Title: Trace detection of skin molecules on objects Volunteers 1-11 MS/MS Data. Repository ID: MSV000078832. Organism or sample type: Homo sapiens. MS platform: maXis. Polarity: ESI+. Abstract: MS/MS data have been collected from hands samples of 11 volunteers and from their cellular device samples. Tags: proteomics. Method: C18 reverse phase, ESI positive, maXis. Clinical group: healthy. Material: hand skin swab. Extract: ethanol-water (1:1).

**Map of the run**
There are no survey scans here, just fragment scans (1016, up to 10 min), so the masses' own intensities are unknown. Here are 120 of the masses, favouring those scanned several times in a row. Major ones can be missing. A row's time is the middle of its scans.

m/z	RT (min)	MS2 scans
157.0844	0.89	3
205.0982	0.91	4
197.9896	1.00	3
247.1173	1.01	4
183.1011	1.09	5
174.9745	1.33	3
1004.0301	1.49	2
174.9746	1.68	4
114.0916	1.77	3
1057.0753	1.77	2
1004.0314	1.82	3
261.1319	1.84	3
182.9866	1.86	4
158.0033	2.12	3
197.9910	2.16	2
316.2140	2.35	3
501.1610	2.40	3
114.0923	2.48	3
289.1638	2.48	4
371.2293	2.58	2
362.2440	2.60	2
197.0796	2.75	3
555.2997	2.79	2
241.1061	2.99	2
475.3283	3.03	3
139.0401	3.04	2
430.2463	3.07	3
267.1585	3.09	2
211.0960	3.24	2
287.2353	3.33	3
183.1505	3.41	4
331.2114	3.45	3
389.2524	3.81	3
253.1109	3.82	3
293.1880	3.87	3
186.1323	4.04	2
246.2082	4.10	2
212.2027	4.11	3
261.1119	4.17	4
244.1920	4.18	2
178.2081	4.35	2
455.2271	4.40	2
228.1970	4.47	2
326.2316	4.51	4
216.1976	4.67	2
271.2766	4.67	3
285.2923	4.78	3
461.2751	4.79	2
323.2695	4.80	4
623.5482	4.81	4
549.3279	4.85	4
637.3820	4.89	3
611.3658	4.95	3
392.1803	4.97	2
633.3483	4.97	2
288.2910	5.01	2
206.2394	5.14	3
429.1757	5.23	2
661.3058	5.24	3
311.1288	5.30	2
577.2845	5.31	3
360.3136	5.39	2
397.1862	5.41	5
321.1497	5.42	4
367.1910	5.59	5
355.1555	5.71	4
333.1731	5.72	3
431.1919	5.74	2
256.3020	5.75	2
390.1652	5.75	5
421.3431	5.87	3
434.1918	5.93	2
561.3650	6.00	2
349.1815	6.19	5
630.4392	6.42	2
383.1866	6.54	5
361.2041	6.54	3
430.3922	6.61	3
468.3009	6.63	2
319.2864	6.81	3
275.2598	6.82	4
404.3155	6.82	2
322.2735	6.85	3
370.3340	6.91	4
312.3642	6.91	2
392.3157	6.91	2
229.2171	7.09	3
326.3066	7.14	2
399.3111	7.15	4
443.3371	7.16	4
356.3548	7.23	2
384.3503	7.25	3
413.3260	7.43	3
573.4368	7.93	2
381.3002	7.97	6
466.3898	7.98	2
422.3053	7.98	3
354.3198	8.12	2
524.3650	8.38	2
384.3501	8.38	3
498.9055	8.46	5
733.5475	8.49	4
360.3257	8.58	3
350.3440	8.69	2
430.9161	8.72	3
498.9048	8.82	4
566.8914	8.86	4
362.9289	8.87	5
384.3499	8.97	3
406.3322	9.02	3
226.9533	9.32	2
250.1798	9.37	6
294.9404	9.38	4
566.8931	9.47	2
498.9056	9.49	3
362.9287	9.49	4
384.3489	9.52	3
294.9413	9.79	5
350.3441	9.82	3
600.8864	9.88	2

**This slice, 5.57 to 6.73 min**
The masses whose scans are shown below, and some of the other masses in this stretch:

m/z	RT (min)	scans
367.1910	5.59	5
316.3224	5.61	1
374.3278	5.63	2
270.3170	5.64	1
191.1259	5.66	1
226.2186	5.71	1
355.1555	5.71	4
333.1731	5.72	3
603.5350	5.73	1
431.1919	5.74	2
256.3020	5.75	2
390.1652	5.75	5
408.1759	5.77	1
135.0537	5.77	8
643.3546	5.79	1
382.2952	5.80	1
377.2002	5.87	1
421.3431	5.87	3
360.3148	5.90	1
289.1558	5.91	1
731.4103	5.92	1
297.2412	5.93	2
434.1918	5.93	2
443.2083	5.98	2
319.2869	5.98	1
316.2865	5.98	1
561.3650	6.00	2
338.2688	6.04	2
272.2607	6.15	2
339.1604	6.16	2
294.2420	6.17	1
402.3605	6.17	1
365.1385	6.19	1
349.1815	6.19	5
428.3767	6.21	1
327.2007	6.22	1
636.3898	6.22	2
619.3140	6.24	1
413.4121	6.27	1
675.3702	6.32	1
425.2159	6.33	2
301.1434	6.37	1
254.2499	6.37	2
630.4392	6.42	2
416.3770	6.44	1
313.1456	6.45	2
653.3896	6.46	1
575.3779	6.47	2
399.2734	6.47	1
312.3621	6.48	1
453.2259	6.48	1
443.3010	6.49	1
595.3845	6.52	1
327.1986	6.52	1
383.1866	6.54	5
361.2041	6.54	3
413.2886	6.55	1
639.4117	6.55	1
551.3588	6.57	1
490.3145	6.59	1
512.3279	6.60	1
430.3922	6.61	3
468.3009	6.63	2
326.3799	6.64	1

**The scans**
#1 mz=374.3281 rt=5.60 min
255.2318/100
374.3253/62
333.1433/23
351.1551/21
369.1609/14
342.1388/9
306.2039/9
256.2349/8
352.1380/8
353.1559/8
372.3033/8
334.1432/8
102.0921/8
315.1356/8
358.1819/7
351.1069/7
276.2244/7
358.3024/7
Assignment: Tentative composition C21H44NO4+. This scan alone may not settle the call.
Annotated peaks: 374.3253 = C21H44NO4+ (precursor); 255.2318 = C16H31O2+; 102.0921 = C5H12NO+

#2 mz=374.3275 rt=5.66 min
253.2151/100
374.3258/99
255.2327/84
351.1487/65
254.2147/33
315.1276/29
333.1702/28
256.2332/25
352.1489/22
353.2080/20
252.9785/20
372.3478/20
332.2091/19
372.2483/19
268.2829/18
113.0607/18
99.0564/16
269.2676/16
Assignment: Tentative composition C21H44NO4+. This scan alone may not settle the call. Some main peaks are unassigned, so the spectrum may be mixed.

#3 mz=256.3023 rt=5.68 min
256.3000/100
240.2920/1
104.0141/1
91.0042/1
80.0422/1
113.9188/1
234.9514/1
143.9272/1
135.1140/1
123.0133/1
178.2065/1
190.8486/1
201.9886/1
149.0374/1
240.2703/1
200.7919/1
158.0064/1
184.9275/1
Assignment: Tentative composition C17H38N+.

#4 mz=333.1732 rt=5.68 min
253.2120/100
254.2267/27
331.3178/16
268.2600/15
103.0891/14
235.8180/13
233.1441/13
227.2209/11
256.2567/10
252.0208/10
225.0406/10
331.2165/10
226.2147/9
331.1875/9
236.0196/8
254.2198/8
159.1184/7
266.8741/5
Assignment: [M+Na]+ of C14H30O5S; a weak lead is C12-ae1s (tentative), CCCCCCCCCCCCOCCOS(=O)(=O)O or something close to it. Some main peaks are unassigned, so the spectrum may be mixed.

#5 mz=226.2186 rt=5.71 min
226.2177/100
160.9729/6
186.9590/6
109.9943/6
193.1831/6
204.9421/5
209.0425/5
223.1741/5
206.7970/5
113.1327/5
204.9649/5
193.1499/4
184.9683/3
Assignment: Tentative composition C14H28NO+. This ion alone may not settle the call.

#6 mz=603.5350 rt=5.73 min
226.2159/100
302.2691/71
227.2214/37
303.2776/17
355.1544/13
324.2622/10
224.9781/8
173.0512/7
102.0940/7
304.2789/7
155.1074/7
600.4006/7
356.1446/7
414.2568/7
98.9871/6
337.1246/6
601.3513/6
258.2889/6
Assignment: Possibly a dimer of the ion at 302.2691.

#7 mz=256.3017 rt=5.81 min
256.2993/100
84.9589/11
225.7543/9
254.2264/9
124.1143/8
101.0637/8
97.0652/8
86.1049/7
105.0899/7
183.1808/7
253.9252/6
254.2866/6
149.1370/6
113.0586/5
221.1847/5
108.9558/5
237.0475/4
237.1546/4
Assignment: No annotation.

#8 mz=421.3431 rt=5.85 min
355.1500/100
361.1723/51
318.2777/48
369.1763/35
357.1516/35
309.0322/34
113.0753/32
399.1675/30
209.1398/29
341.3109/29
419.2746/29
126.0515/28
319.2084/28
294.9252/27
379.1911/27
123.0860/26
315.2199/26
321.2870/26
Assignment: Tentative composition C23H46N2NaO3+. This scan alone may not settle the call. Some main peaks are unassigned, so the spectrum may be mixed.

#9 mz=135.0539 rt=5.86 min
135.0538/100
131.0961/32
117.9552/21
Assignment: Tentative composition C5H8N2NaO+. This ion alone may not settle the call.

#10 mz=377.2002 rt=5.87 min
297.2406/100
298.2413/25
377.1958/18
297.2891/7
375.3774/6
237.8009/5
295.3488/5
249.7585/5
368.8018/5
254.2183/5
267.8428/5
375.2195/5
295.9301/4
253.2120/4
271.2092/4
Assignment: Likely formula C16H34O6S ([M+Na]+, ion C16H34NaO6S+). This scan alone may not settle the call.
Possible structures for C16H34O6S [M+Na]+ (probability): 2-(2-dodecoxyethoxy)ethyl hydrogen sulfate, CCCCCCCCCCCCOCCOCCOS(=O)(=O)O, p=29%; none of these, p=71%
Annotated peaks: 377.1958 = C16H34NaO6S+ (precursor); 297.2406 = C16H34NaO3+ (SO3 lost); 253.2120 = C14H30NaO2+

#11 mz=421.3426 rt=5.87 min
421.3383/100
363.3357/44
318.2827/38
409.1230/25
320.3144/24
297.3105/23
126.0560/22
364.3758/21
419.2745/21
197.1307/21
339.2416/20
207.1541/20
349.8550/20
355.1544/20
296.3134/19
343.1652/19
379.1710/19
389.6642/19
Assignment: Tentative composition C23H46N2NaO3+. This scan alone may not settle the call.

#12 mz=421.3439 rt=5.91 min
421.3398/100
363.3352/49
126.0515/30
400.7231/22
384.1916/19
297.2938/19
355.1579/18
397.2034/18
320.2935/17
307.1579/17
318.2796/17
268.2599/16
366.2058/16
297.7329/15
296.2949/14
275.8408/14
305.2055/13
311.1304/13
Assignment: Tentative composition C23H46N2NaO3+. This scan alone may not settle the call. Some main peaks are unassigned, so the spectrum may be mixed.

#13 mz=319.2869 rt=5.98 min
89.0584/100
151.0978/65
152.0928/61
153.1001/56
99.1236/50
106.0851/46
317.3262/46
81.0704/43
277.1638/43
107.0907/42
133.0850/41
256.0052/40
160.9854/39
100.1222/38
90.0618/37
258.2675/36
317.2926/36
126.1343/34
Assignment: Unknown.

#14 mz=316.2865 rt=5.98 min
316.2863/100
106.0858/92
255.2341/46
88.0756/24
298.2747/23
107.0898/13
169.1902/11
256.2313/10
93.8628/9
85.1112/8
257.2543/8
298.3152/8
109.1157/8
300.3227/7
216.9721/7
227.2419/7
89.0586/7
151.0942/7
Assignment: [M+H]+ of C18H37NO3; a weak lead is N,N-bis(2-hydroxyethyl)tetradecanamide, CCCCCCCCCCCCCC(=O)N(CCO)CCO or something close to it.
Annotated peaks: 316.2863 = C18H38NO3+ (precursor); 298.2747 = C18H36NO2+ (H2O lost); 106.0858 = C4H12NO2+; 88.0756 = C4H10NO+

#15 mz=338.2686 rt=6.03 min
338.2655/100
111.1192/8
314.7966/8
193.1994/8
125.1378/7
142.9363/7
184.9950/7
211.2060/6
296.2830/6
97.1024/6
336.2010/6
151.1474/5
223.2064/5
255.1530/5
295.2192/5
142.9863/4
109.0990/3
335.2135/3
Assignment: Elutes with scan 14, and together they fit one molecule, C18H37NO3, as [M+H]+ there and [M+Na]+ here. The ion is then C18H37NNaO3+.

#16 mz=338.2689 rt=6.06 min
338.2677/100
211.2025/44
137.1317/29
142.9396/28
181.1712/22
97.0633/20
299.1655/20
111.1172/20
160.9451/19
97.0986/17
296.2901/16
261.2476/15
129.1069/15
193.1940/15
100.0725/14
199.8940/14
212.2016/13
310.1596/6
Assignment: Comes out with scan 14, and together they fit one molecule, C18H37NO3, as [M+H]+ there and [M+Na]+ here. That would make the ion C18H37NNaO3+.

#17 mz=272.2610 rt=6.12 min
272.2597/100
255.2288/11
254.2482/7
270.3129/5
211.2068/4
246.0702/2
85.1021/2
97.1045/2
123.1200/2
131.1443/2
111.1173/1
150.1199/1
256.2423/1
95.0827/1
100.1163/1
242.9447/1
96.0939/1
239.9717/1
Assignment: Likely formula C16H33NO2 ([M+H]+, ion C16H34NO2+).

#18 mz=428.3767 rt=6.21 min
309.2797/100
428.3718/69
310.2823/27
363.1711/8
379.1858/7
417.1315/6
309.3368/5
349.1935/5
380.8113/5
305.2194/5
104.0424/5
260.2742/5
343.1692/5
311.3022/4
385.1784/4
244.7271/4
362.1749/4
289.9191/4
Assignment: Ion formula C25H50NO4+; adduct and structure open.
Annotated peaks: 428.3718 = C25H50NO4+ (precursor); 309.2797 = C20H37O2+

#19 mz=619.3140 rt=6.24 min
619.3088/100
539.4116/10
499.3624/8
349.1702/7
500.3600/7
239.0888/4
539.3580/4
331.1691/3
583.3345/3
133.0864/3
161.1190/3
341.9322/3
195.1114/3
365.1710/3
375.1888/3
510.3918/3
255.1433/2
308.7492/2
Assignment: Mass differences fit HCl to 583.3345.

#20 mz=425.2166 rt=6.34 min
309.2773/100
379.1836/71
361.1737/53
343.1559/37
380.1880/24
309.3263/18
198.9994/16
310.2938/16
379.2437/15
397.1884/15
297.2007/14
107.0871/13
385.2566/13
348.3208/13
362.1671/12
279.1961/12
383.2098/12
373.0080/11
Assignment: Not annotated.

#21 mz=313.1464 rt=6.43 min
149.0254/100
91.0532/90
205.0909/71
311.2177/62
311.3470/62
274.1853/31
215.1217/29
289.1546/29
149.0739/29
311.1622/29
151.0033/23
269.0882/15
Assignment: Ion formula C19H21O4+; adduct and structure open. Some main peaks are unassigned, so the spectrum may be mixed.

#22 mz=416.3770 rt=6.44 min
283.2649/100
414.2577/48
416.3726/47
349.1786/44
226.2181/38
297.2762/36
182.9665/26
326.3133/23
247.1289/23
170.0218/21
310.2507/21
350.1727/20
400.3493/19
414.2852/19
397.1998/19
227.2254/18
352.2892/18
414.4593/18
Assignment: Tentative composition C24H50NO4+. Some main peaks are unassigned, so the spectrum may be mixed.

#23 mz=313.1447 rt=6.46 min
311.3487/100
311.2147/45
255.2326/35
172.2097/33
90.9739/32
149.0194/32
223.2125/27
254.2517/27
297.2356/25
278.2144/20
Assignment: Ion formula C19H21O4+; adduct and structure open. This scan alone may not settle the call. Some main peaks are unassigned, so the spectrum may be mixed.

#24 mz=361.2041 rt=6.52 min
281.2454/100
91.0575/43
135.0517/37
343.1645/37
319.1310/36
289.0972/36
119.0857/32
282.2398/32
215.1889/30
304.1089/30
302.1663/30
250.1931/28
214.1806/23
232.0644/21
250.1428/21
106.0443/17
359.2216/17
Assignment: Mass differences fit SO3 to 281.2454.

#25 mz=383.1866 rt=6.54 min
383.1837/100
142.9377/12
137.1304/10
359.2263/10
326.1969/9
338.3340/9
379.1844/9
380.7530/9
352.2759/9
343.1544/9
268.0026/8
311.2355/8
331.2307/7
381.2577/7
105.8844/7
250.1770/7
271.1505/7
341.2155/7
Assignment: Tentative composition C21H28NaO5+. This scan alone may not settle the call.

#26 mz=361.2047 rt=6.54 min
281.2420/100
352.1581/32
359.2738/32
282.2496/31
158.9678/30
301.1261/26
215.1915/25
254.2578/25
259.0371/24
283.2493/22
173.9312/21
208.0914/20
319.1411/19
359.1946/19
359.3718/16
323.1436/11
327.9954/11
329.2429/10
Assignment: Tentative composition C21H29O5+. This ion alone may not settle the call. Some main peaks are unassigned, so the spectrum may be mixed.

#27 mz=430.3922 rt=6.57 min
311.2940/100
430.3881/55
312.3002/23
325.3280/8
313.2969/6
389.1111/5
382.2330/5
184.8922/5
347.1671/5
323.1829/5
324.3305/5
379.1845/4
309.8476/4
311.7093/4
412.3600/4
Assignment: Tentative composition C25H52NO4+.
Annotated peaks: 430.3881 = C25H52NO4+ (precursor); 311.2940 = C20H39O2+

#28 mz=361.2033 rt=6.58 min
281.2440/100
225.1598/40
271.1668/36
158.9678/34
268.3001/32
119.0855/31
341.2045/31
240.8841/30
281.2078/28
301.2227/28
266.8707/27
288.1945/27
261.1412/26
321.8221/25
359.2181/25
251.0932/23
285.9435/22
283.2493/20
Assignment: Tentative composition C17H25N6O3+. This spectrum alone may not be enough to confirm it. Some main peaks are unassigned, so the spectrum may be mixed.

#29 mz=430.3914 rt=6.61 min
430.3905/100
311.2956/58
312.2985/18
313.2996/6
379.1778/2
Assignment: [M]+ of C25H52NO4; a weak lead is bis(2-hydroxyethyl)-methyl-(2-octadecanoyloxyethyl)azanium, CCCCCCCCCCCCCCCCCC(=O)OCC[N+](C)(CCO)CCO or something close to it.
Annotated peaks: 430.3905 = C25H52NO4+ (precursor); 311.2956 = C20H39O2+

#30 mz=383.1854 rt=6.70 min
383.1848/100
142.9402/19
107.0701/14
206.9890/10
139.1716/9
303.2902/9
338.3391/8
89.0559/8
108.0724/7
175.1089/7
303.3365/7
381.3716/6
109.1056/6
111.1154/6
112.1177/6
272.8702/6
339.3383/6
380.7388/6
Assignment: Tentative composition C21H28NaO5+. This scan alone may not settle the call.

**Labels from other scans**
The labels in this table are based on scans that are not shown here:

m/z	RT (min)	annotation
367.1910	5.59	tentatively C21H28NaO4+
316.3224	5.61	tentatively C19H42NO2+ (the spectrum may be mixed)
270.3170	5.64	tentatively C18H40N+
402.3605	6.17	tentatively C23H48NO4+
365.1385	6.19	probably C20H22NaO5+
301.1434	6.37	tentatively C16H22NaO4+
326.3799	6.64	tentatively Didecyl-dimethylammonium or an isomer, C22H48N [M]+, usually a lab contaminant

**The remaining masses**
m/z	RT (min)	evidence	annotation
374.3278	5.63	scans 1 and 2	tentatively C21H44NO4+
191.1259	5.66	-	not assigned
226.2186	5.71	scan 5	tentatively C14H28NO+
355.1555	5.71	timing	probably [M+2Na-H]+ of the molecule that gives 333.1731 (tentatively C12-ae1s (tentative) or an isomer), usually a lab contaminant
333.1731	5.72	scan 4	tentatively C12-ae1s (tentative) or an isomer, C14H30O5S [M+Na]+ (the spectrum may be mixed), usually a lab contaminant
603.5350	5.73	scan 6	not assigned
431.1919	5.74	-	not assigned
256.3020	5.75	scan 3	tentatively C17H38N+
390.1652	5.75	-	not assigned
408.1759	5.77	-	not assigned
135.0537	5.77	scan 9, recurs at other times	tentatively C5H8N2NaO+ (perhaps background, or a peak's tail)
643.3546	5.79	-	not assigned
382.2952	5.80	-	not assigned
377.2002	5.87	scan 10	probably C16H34O6S [M+Na]+
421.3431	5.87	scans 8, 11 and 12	tentatively C23H46N2NaO3+ (the spectrum may be mixed)
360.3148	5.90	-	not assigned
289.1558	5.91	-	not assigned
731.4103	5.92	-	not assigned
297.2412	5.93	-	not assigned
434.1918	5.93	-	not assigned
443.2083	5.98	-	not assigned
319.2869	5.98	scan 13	not assigned
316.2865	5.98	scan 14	tentatively N,N-bis(2-hydroxyethyl)tetradecanamide or an isomer, C18H37NO3 [M+H]+, usually a lab contaminant
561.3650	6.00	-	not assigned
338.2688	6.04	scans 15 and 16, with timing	probably [M+Na]+ of the molecule that gives 316.2865 (tentatively N,N-bis(2-hydroxyethyl)tetradecanamide or an isomer), usually a lab contaminant
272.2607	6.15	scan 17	probably C16H33NO2 [M+H]+
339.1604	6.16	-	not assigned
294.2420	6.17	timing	probably [M+Na]+ of the molecule that gives 272.2607 (C16H33NO2)
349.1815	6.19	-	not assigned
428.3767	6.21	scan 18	C25H50NO4+
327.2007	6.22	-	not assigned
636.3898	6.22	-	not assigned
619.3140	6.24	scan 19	not assigned
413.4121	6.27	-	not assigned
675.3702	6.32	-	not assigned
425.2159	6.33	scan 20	not assigned
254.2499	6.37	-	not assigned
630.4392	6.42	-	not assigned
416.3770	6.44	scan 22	tentatively C24H50NO4+ (the spectrum may be mixed)
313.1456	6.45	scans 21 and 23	probably C19H21O4+ (the spectrum may be mixed)
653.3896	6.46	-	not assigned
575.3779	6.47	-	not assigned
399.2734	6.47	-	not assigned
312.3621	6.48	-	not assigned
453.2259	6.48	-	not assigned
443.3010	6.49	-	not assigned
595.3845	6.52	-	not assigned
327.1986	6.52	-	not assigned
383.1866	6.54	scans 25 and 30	tentatively C21H28NaO5+
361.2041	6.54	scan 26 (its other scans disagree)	tentatively C21H29O5+ (the spectrum may be mixed)
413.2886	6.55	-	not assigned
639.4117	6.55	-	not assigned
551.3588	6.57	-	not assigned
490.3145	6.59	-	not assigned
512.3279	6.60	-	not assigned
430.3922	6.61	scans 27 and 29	tentatively bis(2-hydroxyethyl)-methyl-(2-octadecanoyloxyethyl)azanium or an isomer, C25H52NO4 [M]+, usually a lab contaminant
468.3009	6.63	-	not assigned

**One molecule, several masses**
- At 5.72 min, 2 masses probably come from one molecule, tentatively C12-ae1s (tentative) or an isomer (C14H30O5S), usually a lab contaminant: 333.1731 [M+Na]+ and 355.1555 [M+2Na-H]+.
- At 5.98 min, 2 masses probably come from one molecule, tentatively N,N-bis(2-hydroxyethyl)tetradecanamide or an isomer (C18H37NO3), usually a lab contaminant: 316.2865 [M+H]+ and 338.2688 [M+Na]+.
- At 6.15 min, 2 masses probably come from one molecule, C16H33NO2: 272.2607 [M+H]+ and 294.2420 [M+Na]+.